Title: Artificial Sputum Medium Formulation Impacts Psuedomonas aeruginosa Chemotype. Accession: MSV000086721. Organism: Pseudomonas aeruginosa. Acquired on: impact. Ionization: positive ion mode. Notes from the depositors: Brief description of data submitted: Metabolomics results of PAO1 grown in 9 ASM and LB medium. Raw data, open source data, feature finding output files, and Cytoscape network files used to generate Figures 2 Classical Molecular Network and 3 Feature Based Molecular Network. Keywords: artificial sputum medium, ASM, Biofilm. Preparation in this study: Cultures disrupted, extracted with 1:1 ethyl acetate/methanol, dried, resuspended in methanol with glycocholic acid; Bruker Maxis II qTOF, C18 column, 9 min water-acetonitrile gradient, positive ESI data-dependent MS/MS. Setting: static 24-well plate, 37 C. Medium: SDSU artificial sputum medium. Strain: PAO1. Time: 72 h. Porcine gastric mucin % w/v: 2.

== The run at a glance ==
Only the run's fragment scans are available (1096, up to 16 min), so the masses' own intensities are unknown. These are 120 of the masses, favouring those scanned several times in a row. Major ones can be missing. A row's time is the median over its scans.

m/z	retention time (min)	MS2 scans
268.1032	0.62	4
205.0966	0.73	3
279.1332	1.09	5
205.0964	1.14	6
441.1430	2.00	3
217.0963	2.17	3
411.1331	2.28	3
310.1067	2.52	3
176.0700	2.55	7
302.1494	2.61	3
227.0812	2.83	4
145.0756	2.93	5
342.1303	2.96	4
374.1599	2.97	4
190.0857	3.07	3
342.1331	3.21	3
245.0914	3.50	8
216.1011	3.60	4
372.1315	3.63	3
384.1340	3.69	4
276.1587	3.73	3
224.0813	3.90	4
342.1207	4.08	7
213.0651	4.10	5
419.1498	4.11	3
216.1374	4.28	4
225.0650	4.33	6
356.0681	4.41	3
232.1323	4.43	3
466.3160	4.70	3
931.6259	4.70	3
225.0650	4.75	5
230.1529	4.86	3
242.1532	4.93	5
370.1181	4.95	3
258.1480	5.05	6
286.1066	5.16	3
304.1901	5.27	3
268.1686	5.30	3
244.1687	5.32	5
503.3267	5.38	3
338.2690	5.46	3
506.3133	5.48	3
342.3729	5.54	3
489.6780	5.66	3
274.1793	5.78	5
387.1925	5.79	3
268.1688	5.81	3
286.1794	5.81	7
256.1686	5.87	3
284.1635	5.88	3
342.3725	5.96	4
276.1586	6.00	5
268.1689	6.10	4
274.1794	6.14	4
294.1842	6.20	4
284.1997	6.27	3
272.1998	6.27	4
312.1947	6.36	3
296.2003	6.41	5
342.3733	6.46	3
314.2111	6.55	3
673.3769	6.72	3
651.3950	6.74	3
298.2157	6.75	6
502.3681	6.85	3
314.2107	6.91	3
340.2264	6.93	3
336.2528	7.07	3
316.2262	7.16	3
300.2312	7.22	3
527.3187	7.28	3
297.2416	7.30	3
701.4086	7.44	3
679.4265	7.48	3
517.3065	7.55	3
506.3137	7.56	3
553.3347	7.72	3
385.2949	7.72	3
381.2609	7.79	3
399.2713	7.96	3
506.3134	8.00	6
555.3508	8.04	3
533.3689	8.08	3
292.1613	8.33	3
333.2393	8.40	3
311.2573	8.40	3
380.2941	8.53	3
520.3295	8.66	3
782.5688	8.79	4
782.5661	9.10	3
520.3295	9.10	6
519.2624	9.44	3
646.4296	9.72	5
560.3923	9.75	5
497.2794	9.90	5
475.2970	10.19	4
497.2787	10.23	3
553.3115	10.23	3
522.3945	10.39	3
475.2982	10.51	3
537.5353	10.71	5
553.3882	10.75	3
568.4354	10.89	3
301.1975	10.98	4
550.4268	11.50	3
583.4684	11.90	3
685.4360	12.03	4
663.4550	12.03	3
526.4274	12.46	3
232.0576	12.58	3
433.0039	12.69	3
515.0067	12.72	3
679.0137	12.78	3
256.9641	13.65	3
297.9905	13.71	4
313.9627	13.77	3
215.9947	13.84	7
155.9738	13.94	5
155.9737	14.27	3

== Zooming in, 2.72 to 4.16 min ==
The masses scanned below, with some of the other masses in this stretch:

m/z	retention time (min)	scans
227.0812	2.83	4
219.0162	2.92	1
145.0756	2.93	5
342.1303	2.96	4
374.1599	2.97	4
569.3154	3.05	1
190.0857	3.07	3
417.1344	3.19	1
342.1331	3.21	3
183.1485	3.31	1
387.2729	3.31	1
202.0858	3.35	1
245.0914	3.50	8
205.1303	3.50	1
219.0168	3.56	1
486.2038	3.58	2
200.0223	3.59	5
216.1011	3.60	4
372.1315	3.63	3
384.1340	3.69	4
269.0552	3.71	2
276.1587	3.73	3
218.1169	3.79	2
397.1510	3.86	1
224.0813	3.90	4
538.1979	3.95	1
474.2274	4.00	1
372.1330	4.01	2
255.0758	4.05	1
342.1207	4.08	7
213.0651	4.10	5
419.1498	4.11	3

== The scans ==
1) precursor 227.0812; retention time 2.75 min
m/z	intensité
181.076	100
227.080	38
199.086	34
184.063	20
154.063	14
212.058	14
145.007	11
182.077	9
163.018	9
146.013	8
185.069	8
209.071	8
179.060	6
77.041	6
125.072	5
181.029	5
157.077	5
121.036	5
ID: Precursor loses CO to 199.086, CH2O2 to 181.076. Best ion formula, uncertain: C13H11N2O2+. Confidence 0.89.
Candidates for C13H10N2O2 [M+H]+, with the chance of each:
- Sphecoline A, CC(O)C1=NC(=O)C=C2C1=Nc1ccccc12 0.10
- other 0.90

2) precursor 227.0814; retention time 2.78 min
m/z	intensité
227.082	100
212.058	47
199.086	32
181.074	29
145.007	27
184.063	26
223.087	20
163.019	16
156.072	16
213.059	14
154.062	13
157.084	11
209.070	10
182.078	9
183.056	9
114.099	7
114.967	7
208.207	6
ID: Precursor loses H2O to 209.070, CO to 199.086.

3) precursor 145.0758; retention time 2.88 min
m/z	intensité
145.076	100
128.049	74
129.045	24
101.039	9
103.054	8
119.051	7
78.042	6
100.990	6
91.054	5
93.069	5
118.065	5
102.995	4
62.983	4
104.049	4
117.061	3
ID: Precursor loses NH3 to 128.049. Peaks explained: 129.045 C8H5N2+, 128.049 C9H6N+, 101.039 C8H5+. [M+H]+ of C9H8N2; best candidate, uncertain: 4-Aminoquinoline, Nc1ccnc2ccccc12. Confidence 0.56. Class: Quinolines and derivatives.
Candidates for C9H8N2 [M+H]+, with the chance of each:
- 4-Aminoquinoline, Nc1ccnc2ccccc12 0.56
- 2-aminoquinoline, Nc1ccc2ccccc2n1 0.15
- other 0.29

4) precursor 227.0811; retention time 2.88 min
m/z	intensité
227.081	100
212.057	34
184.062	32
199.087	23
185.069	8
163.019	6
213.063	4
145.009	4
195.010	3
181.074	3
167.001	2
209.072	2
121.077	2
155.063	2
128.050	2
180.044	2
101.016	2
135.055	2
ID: Precursor loses CO to 199.087. Likely formula C13H10N2O2 ([M+H]+, ion C13H11N2O2+). A better scan would help confirm this. Confidence 0.79.

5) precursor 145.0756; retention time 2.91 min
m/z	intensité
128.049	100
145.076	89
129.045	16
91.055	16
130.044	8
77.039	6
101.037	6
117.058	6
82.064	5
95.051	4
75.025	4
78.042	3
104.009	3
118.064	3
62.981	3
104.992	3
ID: Precursor loses NH3 to 128.049. Likely formula C9H8N2 ([M+H]+, ion C9H9N2+). A better scan would help confirm this. Confidence 0.92.
Candidates for C9H8N2 [M+H]+, with the chance of each:
- 2-aminoquinoline, Nc1ccc2ccccc2n1 0.22
- 4-Aminoquinoline, Nc1ccnc2ccccc12 0.14
- 8-Aminoquinoline, Nc1cccc2cccnc12 0.07
- isoquinolin-1-amine, Nc1nccc2ccccc12 0.03
- other 0.54

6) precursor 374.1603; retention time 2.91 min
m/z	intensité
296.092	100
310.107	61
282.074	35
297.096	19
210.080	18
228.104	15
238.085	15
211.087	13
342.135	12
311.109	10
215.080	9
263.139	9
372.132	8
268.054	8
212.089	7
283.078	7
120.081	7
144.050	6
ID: Precursor loses CH4O to 342.135, C6H10O4 to 228.104. Best ion formula, uncertain: C20H24NO6+. A better scan would help confirm this. Confidence 0.89.
Candidates for C20H23NO6 [M+H]+, with the chance of each:
- COCOc1c(OC)ccc2[nH]c(-c3cc(OC)c(OC)c(OC)c3)cc12 0.12
- COCOc1c(OC)ccc2cc(-c3cc(OC)c(OC)c(OC)c3)[nH]c12 0.08
- COC(=O)C1=C(C)N(C)C(C)=C(C(=O)OC)C1c1ccc(C(=O)OC)cc1 0.06
- other 0.74

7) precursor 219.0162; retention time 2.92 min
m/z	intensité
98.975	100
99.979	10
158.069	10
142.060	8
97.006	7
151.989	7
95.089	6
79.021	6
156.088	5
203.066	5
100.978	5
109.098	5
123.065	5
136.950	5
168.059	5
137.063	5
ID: Reads as inorganic or metal-containing ion. A better scan would help confirm this. Confidence 0.78.

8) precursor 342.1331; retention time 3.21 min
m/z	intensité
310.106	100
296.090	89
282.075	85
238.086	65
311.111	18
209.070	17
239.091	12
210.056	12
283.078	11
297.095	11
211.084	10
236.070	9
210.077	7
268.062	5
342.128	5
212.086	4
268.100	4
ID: The ion is C19H20NO5+. Confidence 0.98.

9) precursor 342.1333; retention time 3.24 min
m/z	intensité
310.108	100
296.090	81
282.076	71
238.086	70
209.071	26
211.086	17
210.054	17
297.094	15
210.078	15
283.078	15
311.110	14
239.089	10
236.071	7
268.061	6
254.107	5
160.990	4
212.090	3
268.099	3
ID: Assigned ions: 310.108 C18H16NO4+, 296.090 C17H14NO4+, 282.076 C16H12NO4+. The ion is C19H20NO5+. Confidence 0.98.

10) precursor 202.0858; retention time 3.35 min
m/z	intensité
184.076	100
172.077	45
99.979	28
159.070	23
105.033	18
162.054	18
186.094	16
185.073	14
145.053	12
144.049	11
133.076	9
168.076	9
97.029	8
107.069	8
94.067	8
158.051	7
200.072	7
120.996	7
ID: Precursor loses H2O to 184.076. Low-mass fragments fit 97.029 C5H5O2+.

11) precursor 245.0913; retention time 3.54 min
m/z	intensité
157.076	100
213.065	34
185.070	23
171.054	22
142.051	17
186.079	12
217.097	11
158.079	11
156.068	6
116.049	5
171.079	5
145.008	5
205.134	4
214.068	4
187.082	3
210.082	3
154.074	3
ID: Likely formula C13H12N2O3 ([M+H]+, ion C13H13N2O3+). Confidence 0.84.

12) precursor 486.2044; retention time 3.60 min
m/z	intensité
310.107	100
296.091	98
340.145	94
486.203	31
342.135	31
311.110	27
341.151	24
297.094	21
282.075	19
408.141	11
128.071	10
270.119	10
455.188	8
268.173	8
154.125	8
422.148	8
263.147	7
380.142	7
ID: Low-mass fragments fit 128.071 C6H10NO2+. Ranked ion formulas (unconfirmed): C25H32N3O5S+, score 0.30.

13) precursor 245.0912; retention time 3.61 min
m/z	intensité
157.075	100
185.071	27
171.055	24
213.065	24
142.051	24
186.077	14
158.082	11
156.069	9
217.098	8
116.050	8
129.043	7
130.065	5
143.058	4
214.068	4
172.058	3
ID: Precursor loses CH4O to 213.065, C2H4O2 to 185.071. Likely formula C13H12N2O3 ([M+H]+, ion C13H13N2O3+). Confidence 0.86.

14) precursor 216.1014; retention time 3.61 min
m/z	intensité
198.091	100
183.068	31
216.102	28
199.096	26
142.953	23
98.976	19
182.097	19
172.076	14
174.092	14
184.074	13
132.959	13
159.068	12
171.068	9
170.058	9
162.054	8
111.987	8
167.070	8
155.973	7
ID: Likely formula C13H13NO2 ([M+H]+, ion C13H14NO2+). Confidence 0.91.

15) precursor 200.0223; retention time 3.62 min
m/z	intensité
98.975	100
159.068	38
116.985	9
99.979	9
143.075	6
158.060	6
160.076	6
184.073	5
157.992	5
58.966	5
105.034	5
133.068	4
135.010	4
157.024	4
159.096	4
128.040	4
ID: Reads as inorganic or metal-containing ion. Confidence 0.80.

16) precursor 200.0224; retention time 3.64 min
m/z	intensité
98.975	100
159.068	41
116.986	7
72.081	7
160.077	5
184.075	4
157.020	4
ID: Reads as inorganic or metal-containing ion. Confidence 0.80.

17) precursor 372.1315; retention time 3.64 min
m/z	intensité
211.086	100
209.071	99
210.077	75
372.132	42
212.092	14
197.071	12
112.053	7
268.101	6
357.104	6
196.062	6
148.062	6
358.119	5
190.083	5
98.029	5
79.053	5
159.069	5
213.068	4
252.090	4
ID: [M+H]+ of C20H16F3N3O; best candidate, uncertain: O=C(Nc1cccc(C(F)(F)F)c1)c1ccccc1NCc1ccncc1. A better scan would help confirm this. Confidence 0.57.
Candidates for C20H16F3N3O [M+H]+, with the chance of each:
- O=C(Nc1cccc(C(F)(F)F)c1)c1ccccc1NCc1ccncc1 0.57
- other 0.43

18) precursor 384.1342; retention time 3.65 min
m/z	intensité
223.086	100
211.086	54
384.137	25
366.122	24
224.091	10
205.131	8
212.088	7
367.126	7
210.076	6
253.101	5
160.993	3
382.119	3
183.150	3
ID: Precursor loses H2O to 366.122. Best ion formula, uncertain: C23H18N3O3+. A better scan would help confirm this. Confidence 0.52.

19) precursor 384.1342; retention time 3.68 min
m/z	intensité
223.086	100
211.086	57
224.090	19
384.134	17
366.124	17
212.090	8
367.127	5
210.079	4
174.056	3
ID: Precursor loses H2O to 366.124. Best ion formula, uncertain: C23H18N3O3+. A better scan would help confirm this. Confidence 0.52.

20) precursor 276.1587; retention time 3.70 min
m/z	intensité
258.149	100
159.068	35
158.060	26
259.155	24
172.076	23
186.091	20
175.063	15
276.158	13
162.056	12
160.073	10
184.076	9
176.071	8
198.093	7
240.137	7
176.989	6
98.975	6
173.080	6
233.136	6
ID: Precursor loses H2O to 258.149. The ion is C16H22NO3+. A better scan would help confirm this. Confidence 0.97.

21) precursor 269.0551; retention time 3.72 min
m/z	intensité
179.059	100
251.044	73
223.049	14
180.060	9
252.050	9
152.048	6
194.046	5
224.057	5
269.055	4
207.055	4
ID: Precursor loses H2O to 251.044, CH2O2 to 223.049. [M+H]+ of C14H8N2O4, probably Phenazine-1,6-dicarboxylic acid, O=C(O)c1cccc2nc3c(C(=O)O)cccc3nc12. Confidence 0.79. Class: Diazanaphthalenes.
Candidates for C14H8N2O4 [M+H]+, with the chance of each:
- Phenazine-1,6-dicarboxylic acid, O=C(O)c1cccc2nc3c(C(=O)O)cccc3nc12 0.79
- other 0.21

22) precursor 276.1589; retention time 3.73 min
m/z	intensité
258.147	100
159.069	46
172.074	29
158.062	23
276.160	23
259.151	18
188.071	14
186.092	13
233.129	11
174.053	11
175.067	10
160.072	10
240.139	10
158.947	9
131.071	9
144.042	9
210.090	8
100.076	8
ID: Precursor loses H2O to 258.147. Likely formula C16H21NO3 ([M+H]+, ion C16H22NO3+).

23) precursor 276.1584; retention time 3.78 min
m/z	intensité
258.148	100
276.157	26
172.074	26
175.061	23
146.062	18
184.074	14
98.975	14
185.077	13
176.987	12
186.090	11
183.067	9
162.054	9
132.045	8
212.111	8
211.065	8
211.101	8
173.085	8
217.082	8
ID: The ion is C16H22NO3+. Confidence 0.98.

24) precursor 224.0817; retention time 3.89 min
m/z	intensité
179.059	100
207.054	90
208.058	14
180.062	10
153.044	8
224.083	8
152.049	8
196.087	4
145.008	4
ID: Best structure, with high confidence: phenazine-1-carboxamide, NC(=O)c1cccc2nc3ccccc3nc12 (C13H9N3O, [M+H]+). Confidence 0.92. Class: Diazanaphthalenes.
Candidates for C13H9N3O [M+H]+, with the chance of each:
- phenazine-1-carboxamide, NC(=O)c1cccc2nc3ccccc3nc12 0.92
- other 0.08

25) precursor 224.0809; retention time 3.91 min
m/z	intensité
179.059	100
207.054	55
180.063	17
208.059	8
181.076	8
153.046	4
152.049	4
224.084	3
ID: Assigned product ions: 207.054 C13H7N2O+, 181.076 C12H9N2+, 179.059 C12H7N2+. Best structure, with high confidence: phenazine-1-carboxamide, NC(=O)c1cccc2nc3ccccc3nc12 (C13H9N3O, [M+H]+). Confidence 0.94. Class: Diazanaphthalenes.
Candidates for C13H9N3O [M+H]+, with the chance of each:
- phenazine-1-carboxamide, NC(=O)c1cccc2nc3ccccc3nc12 0.94
- other 0.06

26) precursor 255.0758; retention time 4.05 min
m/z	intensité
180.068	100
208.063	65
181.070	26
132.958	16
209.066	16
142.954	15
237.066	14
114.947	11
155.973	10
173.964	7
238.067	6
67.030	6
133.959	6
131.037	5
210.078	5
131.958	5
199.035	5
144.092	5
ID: Precursor loses H2O to 237.066. Likely formula C14H10N2O3 ([M+H]+, ion C14H11N2O3+). Confidence 0.81.

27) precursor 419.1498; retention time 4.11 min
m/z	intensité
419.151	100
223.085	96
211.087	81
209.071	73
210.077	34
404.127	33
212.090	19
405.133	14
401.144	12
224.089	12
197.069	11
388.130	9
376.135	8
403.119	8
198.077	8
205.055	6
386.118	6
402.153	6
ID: Unassigned.

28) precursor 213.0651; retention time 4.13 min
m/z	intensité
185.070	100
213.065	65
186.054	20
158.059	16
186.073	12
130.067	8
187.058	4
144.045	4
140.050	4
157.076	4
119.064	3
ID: Level 3: C12H8N2O2 | [M+H]+ | 2-Amino-3H-phenoxazin-3-one or isomer | Nc1cc2nc3ccccc3oc-2cc1=O. Belongs to Organoheterocyclic compounds > Benzoxazines.

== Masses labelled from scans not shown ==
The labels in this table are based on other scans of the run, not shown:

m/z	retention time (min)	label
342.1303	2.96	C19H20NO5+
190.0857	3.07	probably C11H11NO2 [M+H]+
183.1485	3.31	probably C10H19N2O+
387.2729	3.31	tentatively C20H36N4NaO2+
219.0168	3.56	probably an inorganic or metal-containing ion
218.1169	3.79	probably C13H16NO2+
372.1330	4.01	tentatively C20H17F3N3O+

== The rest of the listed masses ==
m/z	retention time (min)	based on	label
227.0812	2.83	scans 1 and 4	probably C13H10N2O2 [M+H]+
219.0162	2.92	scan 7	probably an inorganic or metal-containing ion
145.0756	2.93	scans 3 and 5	tentatively 4-Aminoquinoline, C9H8N2 [M+H]+
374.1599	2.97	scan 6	tentatively C20H24NO6+
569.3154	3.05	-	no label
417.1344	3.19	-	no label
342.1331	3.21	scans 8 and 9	C19H20NO5+
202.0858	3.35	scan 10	no label
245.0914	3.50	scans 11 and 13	probably C13H12N2O3 [M+H]+
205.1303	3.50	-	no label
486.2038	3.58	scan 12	no label
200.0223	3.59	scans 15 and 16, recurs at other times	probably an inorganic or metal-containing ion (perhaps background, or a peak's tail)
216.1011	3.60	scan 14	probably C13H13NO2 [M+H]+
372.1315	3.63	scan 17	tentatively O=C(Nc1cccc(C(F)(F)F)c1)c1ccccc1NCc1ccncc1, C20H16F3N3O [M+H]+
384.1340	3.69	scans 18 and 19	tentatively C23H18N3O3+
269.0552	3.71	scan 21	likely Phenazine-1,6-dicarboxylic acid, C14H8N2O4 [M+H]+
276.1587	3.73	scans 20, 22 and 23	probably C16H21NO3 [M+H]+
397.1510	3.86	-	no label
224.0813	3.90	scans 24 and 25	phenazine-1-carboxamide, C13H9N3O [M+H]+
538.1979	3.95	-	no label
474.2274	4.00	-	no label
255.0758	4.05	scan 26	probably C14H10N2O3 [M+H]+
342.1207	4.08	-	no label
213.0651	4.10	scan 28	tentatively 2-Amino-3H-phenoxazin-3-one or an isomer, C12H8N2O2 [M+H]+
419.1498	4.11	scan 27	no label